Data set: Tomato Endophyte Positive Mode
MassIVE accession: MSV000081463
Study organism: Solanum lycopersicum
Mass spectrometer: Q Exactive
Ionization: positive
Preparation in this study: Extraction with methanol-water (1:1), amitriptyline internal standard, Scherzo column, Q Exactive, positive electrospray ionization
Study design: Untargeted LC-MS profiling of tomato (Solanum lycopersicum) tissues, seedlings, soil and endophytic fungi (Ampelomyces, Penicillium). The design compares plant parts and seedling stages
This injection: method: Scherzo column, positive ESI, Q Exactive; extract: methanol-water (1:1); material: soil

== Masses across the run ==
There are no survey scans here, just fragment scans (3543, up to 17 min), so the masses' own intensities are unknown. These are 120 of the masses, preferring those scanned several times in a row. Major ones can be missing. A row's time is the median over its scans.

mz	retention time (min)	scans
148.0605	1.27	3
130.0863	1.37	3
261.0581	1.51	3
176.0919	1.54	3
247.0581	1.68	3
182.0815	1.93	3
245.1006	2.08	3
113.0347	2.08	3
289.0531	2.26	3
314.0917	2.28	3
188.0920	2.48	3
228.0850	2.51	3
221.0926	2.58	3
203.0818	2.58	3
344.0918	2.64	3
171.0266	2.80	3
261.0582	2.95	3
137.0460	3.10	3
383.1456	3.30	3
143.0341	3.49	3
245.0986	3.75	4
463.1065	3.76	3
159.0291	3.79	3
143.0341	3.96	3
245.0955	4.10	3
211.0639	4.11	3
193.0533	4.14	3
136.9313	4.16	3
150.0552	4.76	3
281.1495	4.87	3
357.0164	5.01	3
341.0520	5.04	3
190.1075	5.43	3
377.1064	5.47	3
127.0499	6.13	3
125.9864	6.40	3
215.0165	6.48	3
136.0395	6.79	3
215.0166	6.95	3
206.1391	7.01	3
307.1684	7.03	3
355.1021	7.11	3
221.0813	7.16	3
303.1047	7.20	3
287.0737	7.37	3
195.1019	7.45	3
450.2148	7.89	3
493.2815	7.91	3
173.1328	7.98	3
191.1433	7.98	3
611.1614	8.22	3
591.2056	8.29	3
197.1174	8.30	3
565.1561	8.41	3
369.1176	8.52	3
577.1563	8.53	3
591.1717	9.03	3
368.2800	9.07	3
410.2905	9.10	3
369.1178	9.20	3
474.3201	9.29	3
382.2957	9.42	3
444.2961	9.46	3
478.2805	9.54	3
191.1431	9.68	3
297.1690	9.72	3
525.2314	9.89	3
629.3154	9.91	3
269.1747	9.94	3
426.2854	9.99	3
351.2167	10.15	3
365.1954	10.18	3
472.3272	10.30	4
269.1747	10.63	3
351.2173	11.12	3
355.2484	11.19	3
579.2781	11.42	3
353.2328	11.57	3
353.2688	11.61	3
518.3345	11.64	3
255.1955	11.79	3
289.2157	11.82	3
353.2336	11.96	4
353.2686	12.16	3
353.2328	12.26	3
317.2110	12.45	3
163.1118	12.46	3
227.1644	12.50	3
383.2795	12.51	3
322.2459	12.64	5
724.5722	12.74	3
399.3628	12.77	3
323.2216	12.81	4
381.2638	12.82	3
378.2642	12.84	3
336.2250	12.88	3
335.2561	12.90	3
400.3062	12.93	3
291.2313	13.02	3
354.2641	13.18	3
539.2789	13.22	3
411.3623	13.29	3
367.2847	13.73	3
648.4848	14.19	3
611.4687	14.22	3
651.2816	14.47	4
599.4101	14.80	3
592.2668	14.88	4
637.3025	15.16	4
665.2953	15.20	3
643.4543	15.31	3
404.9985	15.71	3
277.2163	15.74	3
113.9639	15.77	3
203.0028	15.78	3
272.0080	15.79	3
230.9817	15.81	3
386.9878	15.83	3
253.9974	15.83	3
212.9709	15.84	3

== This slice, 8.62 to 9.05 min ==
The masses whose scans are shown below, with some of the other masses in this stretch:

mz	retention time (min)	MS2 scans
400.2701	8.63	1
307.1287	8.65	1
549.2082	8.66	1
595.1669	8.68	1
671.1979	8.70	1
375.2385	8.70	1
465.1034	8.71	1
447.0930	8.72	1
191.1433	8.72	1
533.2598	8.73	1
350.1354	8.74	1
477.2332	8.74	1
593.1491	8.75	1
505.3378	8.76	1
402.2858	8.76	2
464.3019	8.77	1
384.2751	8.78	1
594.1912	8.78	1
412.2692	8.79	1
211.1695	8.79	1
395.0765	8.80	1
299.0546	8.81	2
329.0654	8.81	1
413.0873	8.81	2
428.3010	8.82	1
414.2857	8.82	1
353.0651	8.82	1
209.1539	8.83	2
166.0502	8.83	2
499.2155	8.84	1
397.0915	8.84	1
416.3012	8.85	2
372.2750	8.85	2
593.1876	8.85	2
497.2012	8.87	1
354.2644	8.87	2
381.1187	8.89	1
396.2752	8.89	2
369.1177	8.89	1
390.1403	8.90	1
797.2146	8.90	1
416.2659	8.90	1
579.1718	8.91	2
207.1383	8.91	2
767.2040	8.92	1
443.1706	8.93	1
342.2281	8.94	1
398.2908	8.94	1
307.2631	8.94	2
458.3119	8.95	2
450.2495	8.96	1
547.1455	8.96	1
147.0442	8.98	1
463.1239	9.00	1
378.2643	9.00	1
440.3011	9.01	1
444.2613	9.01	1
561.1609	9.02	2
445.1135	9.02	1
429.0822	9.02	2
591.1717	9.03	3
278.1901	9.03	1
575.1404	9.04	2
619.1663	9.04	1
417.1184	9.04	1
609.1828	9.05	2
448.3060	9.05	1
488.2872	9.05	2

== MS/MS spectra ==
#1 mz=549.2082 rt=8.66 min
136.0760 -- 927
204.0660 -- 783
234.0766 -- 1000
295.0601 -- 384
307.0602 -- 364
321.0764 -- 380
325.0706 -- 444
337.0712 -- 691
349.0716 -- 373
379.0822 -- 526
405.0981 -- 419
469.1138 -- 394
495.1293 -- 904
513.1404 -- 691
By mass alone: 136.0760 C8H10NO+.

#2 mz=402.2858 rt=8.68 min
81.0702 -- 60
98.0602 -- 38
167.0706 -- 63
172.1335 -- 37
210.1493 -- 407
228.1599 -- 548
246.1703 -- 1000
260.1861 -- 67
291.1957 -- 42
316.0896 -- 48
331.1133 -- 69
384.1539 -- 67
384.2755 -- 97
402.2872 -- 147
Formula candidates: C21H40NO6+, score 0.90. The first would be C21H39NO6 as [M+H]+. Assuming C21H40NO6+: assigned ions: 384.2755 C21H38NO5+, 291.1957 C18H27O3+, 260.1861 C13H26NO4+, 246.1703 C12H24NO4+, 228.1599 C12H22NO3+, 210.1493 C12H20NO2+, 167.0706 C9H11O3+, 81.0702 C6H9+.

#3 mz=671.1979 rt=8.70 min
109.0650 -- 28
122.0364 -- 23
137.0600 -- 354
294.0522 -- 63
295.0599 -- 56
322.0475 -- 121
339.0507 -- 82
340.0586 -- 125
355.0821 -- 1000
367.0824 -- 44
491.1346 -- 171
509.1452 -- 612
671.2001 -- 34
Likely formula C33H34O15 ([M+H]+, ion C33H35O15+).
Peak formulas, by exact mass: 671.2001: C33H35O15+ precursor; 509.1452: C27H25O10+; 491.1346: C27H23O9+; 367.0824: C20H15O7+; 355.0821: C19H15O7+; 340.0586: C18H12O7+•; 339.0507: C18H11O7+; 322.0475: C18H10O6+•; 295.0599: C17H11O5+; 137.0600: C8H9O2+

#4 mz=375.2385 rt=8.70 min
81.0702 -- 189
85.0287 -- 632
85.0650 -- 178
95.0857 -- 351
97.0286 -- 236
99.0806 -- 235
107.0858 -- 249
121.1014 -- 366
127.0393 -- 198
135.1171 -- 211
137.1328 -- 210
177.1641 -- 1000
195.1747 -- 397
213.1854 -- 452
Composition C19H35O7+; not identified further.
Peak formulas, by exact mass: 213.1854: C13H25O2+; 195.1747: C13H23O+; 177.1641: C13H21+; 137.1328: C10H17+; 135.1171: C10H15+; 127.0393: C6H7O3+; 121.1014: C9H13+; 107.0858: C8H11+; 99.0806: C6H11O+; 97.0286: C5H5O2+; 95.0857: C7H11+; 85.0650: C5H9O+; 85.0287: C4H5O2+; 81.0702: C6H9+

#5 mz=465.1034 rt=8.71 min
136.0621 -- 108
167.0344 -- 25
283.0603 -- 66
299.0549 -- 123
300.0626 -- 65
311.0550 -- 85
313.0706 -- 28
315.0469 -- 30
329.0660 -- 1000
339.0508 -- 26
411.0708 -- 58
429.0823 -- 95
Composition C21H21O12+; not identified further. Likely class: Flavonoids.
Peak formulas, by exact mass: 429.0823: C21H17O10+; 411.0708: C21H15O9+; 329.0660: C17H13O7+; 311.0550: C17H11O6+; 299.0549: C16H11O6+; 283.0603: C16H11O5+

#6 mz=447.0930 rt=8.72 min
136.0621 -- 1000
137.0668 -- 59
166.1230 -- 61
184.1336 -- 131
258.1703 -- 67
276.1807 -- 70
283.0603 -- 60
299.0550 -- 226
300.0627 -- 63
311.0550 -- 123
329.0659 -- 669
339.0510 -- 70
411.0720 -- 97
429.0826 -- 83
Likely formula C21H18O11 ([M+H]+, ion C21H19O11+). Much of the strong signal is not assigned to this ion.

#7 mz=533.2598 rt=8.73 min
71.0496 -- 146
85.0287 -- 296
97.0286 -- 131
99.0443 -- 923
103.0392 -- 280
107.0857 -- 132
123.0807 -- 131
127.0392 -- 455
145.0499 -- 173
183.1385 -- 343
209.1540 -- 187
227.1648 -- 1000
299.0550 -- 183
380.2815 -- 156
Composition C25H41O12+; not identified further.
Peak formulas, by exact mass: 227.1648: C13H23O3+; 209.1540: C13H21O2+; 183.1385: C11H19O2+; 145.0499: C6H9O4+; 127.0392: C6H7O3+; 123.0807: C8H11O+; 107.0857: C8H11+; 103.0392: C4H7O3+; 99.0443: C5H7O2+; 97.0286: C5H5O2+; 85.0287: C4H5O2+; 71.0496: C4H7O+

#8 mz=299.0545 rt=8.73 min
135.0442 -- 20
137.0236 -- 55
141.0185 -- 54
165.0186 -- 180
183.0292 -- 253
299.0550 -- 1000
Best ion formula, uncertain: C16H11O6+.
Peak formulas, by exact mass: 299.0550: C16H11O6+ precursor; 183.0292: C8H7O5+; 165.0186: C8H5O4+; 141.0185: C6H5O4+; 137.0236: C7H5O3+; 135.0442: C8H7O2+

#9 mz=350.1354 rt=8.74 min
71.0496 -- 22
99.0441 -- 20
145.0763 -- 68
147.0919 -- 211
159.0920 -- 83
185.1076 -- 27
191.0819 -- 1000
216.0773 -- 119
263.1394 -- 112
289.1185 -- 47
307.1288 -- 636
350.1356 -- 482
Likely formula C16H19N3O6 ([M+H]+, ion C16H20N3O6+).
Peak formulas, by exact mass: 350.1356: C16H20N3O6+ precursor; 307.1288: C15H19N2O5+; 289.1185: C15H17N2O4+; 263.1394: C14H19N2O3+; 216.0773: C11H10N3O2+; 191.0819: C10H11N2O2+; 159.0920: C10H11N2+; 147.0919: C9H11N2+; 145.0763: C9H9N2+

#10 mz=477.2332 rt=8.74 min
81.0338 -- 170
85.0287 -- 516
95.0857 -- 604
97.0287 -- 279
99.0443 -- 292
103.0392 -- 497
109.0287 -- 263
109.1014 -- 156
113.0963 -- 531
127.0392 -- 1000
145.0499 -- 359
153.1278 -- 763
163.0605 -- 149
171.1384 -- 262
Composition C22H37O11+; not identified further.
Peak formulas, by exact mass: 171.1384: C10H19O2+; 163.0605: C6H11O5+; 153.1278: C10H17O+; 145.0499: C6H9O4+; 127.0392: C6H7O3+; 113.0963: C7H13O+; 109.1014: C8H13+; 109.0287: C6H5O2+; 103.0392: C4H7O3+; 99.0443: C5H7O2+; 97.0287: C5H5O2+; 95.0857: C7H11+; 85.0287: C4H5O2+; 81.0338: C5H5O+

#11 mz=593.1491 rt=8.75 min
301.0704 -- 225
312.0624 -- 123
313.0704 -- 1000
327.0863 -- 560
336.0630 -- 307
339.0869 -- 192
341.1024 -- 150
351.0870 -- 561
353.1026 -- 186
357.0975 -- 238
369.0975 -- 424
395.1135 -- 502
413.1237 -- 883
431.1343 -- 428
Likely formula C27H28O15 ([M+H]+, ion C27H29O15+). This scan alone may not settle the call.
Peak formulas, by exact mass: 431.1343: C22H23O9+; 413.1237: C22H21O8+; 395.1135: C22H19O7+; 369.0975: C20H17O7+; 357.0975: C19H17O7+; 353.1026: C20H17O6+; 351.0870: C20H15O6+; 341.1024: C19H17O6+; 339.0869: C19H15O6+; 336.0630: C19H12O6+•; 327.0863: C18H15O6+; 313.0704: C17H13O6+; 312.0624: C17H12O6+•; 301.0704: C16H13O6+

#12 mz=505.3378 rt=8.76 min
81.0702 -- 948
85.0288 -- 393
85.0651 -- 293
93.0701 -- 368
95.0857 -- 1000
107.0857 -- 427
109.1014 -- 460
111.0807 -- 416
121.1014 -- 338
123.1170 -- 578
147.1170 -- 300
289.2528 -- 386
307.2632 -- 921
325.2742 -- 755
Likely formula C27H44N4O5 ([M+H]+, ion C27H45N4O5+). This scan alone may not settle the call.
Candidates for C27H44N4O5 [M+H]+, with the chance of each: CC(C)CC(N)C(=O)NC(CC(C)C)C(=O)NC(CC(C)C)C(=O)NC(Cc1ccccc1)C(=O)O 11%; CCC(C)C(N)C(=O)NC(C(=O)NC(C(=O)NC(Cc1ccccc1)C(=O)O)C(C)CC)C(C)CC 5%; other 84%
Peak formulas, by exact mass: 325.2742: C20H37O3+; 307.2632: C20H35O2+; 289.2528: C20H33O+; 147.1170: C11H15+; 123.1170: C9H15+; 121.1014: C9H13+; 111.0807: C7H11O+; 109.1014: C8H13+; 107.0857: C8H11+; 95.0857: C7H11+; 93.0701: C7H9+; 85.0651: C5H9O+; 85.0288: C4H5O2+; 81.0702: C6H9+

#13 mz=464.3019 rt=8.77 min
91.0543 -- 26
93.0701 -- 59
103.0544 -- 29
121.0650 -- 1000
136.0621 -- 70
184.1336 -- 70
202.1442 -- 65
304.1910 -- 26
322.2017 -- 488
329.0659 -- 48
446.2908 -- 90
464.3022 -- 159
Likely formula C26H41NO6 ([M+H]+, ion C26H42NO6+).
Peak formulas, by exact mass: 464.3022: C26H42NO6+ precursor; 446.2908: C26H40NO5+; 322.2017: C18H28NO4+; 202.1442: C10H20NO3+; 184.1336: C10H18NO2+; 121.0650: C8H9O+; 93.0701: C7H9+

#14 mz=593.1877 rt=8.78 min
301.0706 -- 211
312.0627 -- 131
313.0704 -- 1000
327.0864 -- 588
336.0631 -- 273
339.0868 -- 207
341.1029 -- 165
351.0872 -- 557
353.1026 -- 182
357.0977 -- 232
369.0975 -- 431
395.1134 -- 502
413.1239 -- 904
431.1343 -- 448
Likely formula C28H32O14 ([M+H]+, ion C28H33O14+). Likely class: Flavonoids.
Candidates for C28H32O14 [M+H]+, with the chance of each: COc1cc(-c2cc(=O)c3c(O)c(C4CC(O)C(O)C(C)O4)c(OC4OC(CO)C(O)C(O)C4O)cc3o2)ccc1O 18%; Torosaflavone B 3'-O-glucopyranoside, COc1ccc(-c2cc(=O)c3c(O)c(C4CC(O)C(O)C(C)O4)c(O)cc3o2)cc1OC1OC(CO)C(O)C(O)C1O 5%; other 77%
Peak formulas, by exact mass: 431.1343: C22H23O9+; 413.1239: C22H21O8+; 395.1134: C22H19O7+; 369.0975: C20H17O7+; 357.0977: C19H17O7+; 353.1026: C20H17O6+; 351.0872: C20H15O6+; 341.1029: C19H17O6+; 339.0868: C19H15O6+; 336.0631: C19H12O6+•; 327.0864: C18H15O6+; 313.0704: C17H13O6+; 312.0627: C17H12O6+•; 301.0706: C16H13O6+

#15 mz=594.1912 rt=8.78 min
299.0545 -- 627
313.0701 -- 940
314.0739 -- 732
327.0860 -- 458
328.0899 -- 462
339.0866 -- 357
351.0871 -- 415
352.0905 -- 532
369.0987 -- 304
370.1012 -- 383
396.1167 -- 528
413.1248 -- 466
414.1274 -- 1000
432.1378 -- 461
Likely formula C28H32O14 ([M+H]+, ion C28H33O14+). What was isolated is the M+1 isotope of that ion.

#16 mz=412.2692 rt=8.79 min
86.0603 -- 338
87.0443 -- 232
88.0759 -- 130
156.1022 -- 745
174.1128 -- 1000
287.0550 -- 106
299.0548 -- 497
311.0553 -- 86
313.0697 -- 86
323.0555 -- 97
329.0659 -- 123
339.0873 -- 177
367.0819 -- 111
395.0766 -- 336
By mass alone: 174.1128 C8H16NO3+, 156.1022 C8H14NO2+, 88.0759 C4H10NO+, 87.0443 C4H7O2+, 86.0603 C4H8NO+.

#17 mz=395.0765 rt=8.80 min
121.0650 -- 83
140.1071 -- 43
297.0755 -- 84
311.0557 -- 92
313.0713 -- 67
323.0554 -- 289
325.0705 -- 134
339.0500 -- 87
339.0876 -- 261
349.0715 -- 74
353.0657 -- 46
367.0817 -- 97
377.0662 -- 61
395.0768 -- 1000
Best ion formula, uncertain: C21H15O8+.
Peak formulas, by exact mass: 395.0768: C21H15O8+ precursor; 377.0662: C21H13O7+; 367.0817: C20H15O7+; 353.0657: C19H13O7+; 349.0715: C20H13O6+; 339.0876: C19H15O6+; 339.0500: C18H11O7+; 325.0705: C18H13O6+; 323.0554: C18H11O6+; 313.0713: C17H13O6+; 311.0557: C17H11O6+; 297.0755: C17H13O5+

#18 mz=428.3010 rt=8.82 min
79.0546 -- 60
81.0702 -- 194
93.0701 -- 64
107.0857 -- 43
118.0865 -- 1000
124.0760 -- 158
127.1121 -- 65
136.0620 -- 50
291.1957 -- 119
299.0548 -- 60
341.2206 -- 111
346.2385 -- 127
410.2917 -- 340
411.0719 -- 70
Likely formula C23H41NO6 ([M+H]+, ion C23H42NO6+).
Peak formulas, by exact mass: 410.2917: C23H40NO5+; 346.2385: C21H32NO3+; 341.2206: C18H31NO5+•; 127.1121: C8H15O+; 124.0760: C7H10NO+; 118.0865: C5H12NO2+; 107.0857: C8H11+; 93.0701: C7H9+; 81.0702: C6H9+; 79.0546: C6H7+

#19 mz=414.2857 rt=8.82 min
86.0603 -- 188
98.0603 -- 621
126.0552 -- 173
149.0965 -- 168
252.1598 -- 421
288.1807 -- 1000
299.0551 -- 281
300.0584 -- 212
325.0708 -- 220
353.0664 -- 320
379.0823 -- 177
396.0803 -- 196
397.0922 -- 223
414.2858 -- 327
Likely formula C22H39NO6 ([M+H]+, ion C22H40NO6+).
Peak formulas, by exact mass: 414.2858: C22H40NO6+ precursor; 288.1807: C14H26NO5+; 252.1598: C14H22NO3+; 149.0965: C10H13O+; 126.0552: C6H8NO2+; 98.0603: C5H8NO+; 86.0603: C4H8NO+

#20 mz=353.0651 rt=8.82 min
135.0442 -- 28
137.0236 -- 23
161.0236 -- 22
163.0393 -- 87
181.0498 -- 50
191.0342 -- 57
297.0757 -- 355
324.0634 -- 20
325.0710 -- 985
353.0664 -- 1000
Best ion formula, uncertain: C19H13O7+.
Peak formulas, by exact mass: 353.0664: C19H13O7+ precursor; 325.0710: C18H13O6+; 297.0757: C17H13O5+; 191.0342: C10H7O4+; 163.0393: C9H7O3+

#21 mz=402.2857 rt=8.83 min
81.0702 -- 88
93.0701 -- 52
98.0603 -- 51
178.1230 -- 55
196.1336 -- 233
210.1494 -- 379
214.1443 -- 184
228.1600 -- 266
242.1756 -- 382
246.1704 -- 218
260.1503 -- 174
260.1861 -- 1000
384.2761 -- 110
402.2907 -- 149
Best ion formula, uncertain: C21H40NO6+. Another ion of the same compound would help confirm this.
Peak formulas, by exact mass: 384.2761: C21H38NO5+; 260.1861: C13H26NO4+; 260.1503: C12H22NO5+; 246.1704: C12H24NO4+; 242.1756: C13H24NO3+; 228.1600: C12H22NO3+; 214.1443: C11H20NO3+; 210.1494: C12H20NO2+; 196.1336: C11H18NO2+; 178.1230: C11H16NO+; 98.0603: C5H8NO+; 93.0701: C7H9+; 81.0702: C6H9+

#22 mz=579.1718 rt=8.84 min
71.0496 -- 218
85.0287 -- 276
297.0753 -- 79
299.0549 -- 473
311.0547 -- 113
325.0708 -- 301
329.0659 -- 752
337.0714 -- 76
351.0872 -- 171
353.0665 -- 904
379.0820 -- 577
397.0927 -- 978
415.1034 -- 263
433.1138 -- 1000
Tentatively CC1OC(OC2C(c3c(O)cc4oc(-c5ccc(O)c(O)c5)cc(=O)c4c3O)OC(C)C(O)C2O)C(O)C(O)C1O or a related isomer (C27H30O14, [M+H]+).
Candidates for C27H30O14 [M+H]+, with the chance of each: CC1OC(OC2C(c3c(O)cc4oc(-c5ccc(O)c(O)c5)cc(=O)c4c3O)OC(C)C(O)C2O)C(O)C(O)C1O 24%; other 76%
Peak formulas, by exact mass: 433.1138: C21H21O10+; 415.1034: C21H19O9+; 397.0927: C21H17O8+; 353.0665: C19H13O7+; 351.0872: C20H15O6+; 337.0714: C19H13O6+; 329.0659: C17H13O7+; 325.0708: C18H13O6+; 311.0547: C17H11O6+; 299.0549: C16H11O6+; 297.0753: C17H13O5+; 85.0287: C4H5O2+; 71.0496: C4H7O+

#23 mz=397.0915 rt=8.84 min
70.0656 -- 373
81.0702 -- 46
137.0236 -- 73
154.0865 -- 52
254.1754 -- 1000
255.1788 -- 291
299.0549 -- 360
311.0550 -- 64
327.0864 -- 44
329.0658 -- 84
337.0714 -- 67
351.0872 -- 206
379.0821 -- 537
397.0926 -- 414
Neutral losses: H2O to 379.0821, CH2O2 to 351.0872. By mass alone: 154.0865 C8H12NO2+, 70.0656 C4H8N+.

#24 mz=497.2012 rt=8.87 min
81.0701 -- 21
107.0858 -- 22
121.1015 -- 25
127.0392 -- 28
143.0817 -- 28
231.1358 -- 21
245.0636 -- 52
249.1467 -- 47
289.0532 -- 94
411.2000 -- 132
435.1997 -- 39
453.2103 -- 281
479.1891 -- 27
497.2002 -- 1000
Likely formula C22H34O11 ([M+Na]+, ion C22H34NaO11+).
Peak formulas, by exact mass: 497.2002: C22H34NaO11+ precursor; 479.1891: C22H32NaO10+; 453.2103: C21H34NaO9+; 435.1997: C21H32NaO8+; 411.2000: C19H32NaO8+; 289.0532: C9H14NaO9+; 249.1467: C13H22NaO3+; 245.0636: C8H14NaO7+; 231.1358: C13H20NaO2+; 127.0392: C6H7O3+; 121.1015: C9H13+; 107.0858: C8H11+; 81.0701: C6H9+

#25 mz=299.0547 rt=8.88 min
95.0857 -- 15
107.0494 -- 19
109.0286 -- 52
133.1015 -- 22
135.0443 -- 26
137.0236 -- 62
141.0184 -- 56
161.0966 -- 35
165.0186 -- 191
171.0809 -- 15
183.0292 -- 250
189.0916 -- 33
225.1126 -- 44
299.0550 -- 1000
Best ion formula, uncertain: C16H11O6+. May be an in-source fragment.
Peak formulas, by exact mass: 299.0550: C16H11O6+ precursor; 183.0292: C8H7O5+; 165.0186: C8H5O4+; 141.0184: C6H5O4+; 137.0236: C7H5O3+; 135.0443: C8H7O2+; 109.0286: C6H5O2+

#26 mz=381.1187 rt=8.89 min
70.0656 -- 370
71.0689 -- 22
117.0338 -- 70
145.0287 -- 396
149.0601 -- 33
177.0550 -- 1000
Formula candidates: C19H17N4O5+, score 0.12. By mass alone: 70.0656 C4H8N+.

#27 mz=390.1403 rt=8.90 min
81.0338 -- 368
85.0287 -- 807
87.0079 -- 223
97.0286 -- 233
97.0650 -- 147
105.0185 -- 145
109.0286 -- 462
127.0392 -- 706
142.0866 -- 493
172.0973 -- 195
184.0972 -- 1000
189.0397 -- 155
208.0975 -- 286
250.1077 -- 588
Composition C16H24NO10+; not identified further.
Peak formulas, by exact mass: 250.1077: C13H16NO4+; 208.0975: C11H14NO3+; 189.0397: C7H9O6+; 184.0972: C9H14NO3+; 172.0973: C8H14NO3+; 142.0866: C7H12NO2+; 127.0392: C6H7O3+; 109.0286: C6H5O2+; 105.0185: C3H5O4+; 97.0650: C6H9O+; 97.0286: C5H5O2+; 87.0079: C3H3O3+; 85.0287: C4H5O2+; 81.0338: C5H5O+

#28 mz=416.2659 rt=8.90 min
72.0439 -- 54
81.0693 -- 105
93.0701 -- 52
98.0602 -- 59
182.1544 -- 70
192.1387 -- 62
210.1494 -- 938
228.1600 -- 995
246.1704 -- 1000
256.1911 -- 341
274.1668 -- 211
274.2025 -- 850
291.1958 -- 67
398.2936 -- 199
Formula candidates: C21H38NO7+, score 0.63. Assuming C21H38NO7+: fragments: 291.1958 C18H27O3+, 274.2025 C14H28NO4+, 256.1911 C14H26NO3+, 246.1704 C12H24NO4+, 228.1600 C12H22NO3+, 210.1494 C12H20NO2+, 192.1387 C12H18NO+, 182.1544 C11H20NO+, 98.0602 C5H8NO+, 93.0701 C7H9+, 81.0693 C6H9+, 72.0439 C3H6NO+.

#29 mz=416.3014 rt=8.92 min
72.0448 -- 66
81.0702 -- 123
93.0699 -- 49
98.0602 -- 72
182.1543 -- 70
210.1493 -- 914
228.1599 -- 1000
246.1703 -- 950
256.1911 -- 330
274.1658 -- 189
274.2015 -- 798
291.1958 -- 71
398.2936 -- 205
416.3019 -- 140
Best ion formula, uncertain: C22H42NO6+.
Peak formulas, by exact mass: 416.3019: C22H42NO6+ precursor; 274.2015: C14H28NO4+; 274.1658: C13H24NO5+; 256.1911: C14H26NO3+; 246.1703: C12H24NO4+; 228.1599: C12H22NO3+; 210.1493: C12H20NO2+; 182.1543: C11H20NO+; 98.0602: C5H8NO+; 93.0699: C7H9+; 81.0702: C6H9+; 72.0448: C3H6NO+

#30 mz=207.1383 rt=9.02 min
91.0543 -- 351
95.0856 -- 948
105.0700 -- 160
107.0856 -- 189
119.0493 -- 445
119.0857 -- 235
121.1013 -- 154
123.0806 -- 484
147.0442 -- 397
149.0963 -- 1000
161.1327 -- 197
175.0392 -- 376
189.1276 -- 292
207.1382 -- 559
Composition C13H19O2+; not identified further.
Peak formulas, by exact mass: 207.1382: C13H19O2+ precursor; 189.1276: C13H17O+; 161.1327: C12H17+; 149.0963: C10H13O+; 123.0806: C8H11O+; 121.1013: C9H13+; 119.0857: C9H11+; 119.0493: C8H7O+; 107.0856: C8H11+; 105.0700: C8H9+; 95.0856: C7H11+; 91.0543: C7H7+

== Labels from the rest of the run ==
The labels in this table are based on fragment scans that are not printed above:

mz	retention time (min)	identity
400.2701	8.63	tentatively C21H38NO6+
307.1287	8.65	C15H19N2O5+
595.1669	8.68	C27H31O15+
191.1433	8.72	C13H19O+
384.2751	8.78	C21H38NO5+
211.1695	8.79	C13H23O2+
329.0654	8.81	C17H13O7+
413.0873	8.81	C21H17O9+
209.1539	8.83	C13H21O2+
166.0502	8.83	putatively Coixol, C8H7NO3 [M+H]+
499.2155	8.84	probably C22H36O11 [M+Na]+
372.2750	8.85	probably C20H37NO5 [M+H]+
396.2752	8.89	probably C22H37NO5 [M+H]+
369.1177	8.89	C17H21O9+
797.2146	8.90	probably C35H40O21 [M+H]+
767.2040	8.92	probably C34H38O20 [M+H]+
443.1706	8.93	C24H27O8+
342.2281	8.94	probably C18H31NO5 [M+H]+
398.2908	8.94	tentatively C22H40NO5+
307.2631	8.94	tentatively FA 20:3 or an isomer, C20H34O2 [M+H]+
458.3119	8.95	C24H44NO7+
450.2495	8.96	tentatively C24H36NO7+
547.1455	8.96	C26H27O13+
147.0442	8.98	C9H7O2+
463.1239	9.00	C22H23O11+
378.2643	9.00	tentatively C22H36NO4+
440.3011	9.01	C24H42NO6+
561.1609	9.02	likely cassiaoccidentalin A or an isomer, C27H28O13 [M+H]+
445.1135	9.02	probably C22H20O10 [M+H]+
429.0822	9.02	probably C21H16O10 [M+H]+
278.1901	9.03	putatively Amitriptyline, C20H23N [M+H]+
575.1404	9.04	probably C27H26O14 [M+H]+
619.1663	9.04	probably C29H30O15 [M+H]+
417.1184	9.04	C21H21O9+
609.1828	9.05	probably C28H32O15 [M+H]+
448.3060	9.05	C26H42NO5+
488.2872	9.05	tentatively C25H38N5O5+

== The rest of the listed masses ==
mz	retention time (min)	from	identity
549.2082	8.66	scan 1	not assigned
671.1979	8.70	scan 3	probably C33H34O15 [M+H]+
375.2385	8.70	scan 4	C19H35O7+
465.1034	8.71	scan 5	C21H21O12+
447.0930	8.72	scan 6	probably C21H18O11 [M+H]+ (the spectrum may be mixed)
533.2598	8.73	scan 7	C25H41O12+
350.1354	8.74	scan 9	probably C16H19N3O6 [M+H]+
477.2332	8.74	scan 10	C22H37O11+
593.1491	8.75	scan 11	probably C27H28O15 [M+H]+
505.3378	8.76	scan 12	probably C27H44N4O5 [M+H]+
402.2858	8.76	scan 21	tentatively C21H40NO6+
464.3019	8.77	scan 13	probably C26H41NO6 [M+H]+
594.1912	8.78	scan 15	perhaps an isotope peak of C28H33O14+
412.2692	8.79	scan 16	not assigned
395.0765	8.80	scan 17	tentatively C21H15O8+
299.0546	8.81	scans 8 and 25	tentatively C16H11O6+
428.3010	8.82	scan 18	probably C23H41NO6 [M+H]+
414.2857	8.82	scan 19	probably C22H39NO6 [M+H]+
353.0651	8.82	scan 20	tentatively C19H13O7+
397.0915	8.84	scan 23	not assigned
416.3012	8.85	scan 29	tentatively C22H42NO6+
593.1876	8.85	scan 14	probably C28H32O14 [M+H]+
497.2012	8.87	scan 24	probably C22H34O11 [M+Na]+
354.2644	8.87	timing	probably [M+H-H2O]+ of the molecule that gives 372.2750 (C20H37NO5)
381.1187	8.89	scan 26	not assigned
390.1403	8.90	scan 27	C16H24NO10+
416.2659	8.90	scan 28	not assigned
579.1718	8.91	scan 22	tentatively CC1OC(OC2C(c3c(O)cc4oc(-c5ccc(O)c(O)c5)cc(=O)c4c3O)OC(C)C(O)C2O)C(O)C(O)C1O or an isomer, C27H30O14 [M+H]+
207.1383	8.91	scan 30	C13H19O2+
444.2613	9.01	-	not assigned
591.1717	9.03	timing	probably [M+H-H2O]+ of the molecule that gives 609.1828 (C28H32O15)

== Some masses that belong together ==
- At 8.85 min, 2 masses probably come from one molecule, C20H37NO5: 372.2750 [M+H]+ and 354.2644 [M+H-H2O]+.
- At 9.05 min, 2 masses probably come from one molecule, C28H32O15: 609.1828 [M+H]+ and 591.1717 [M+H-H2O]+.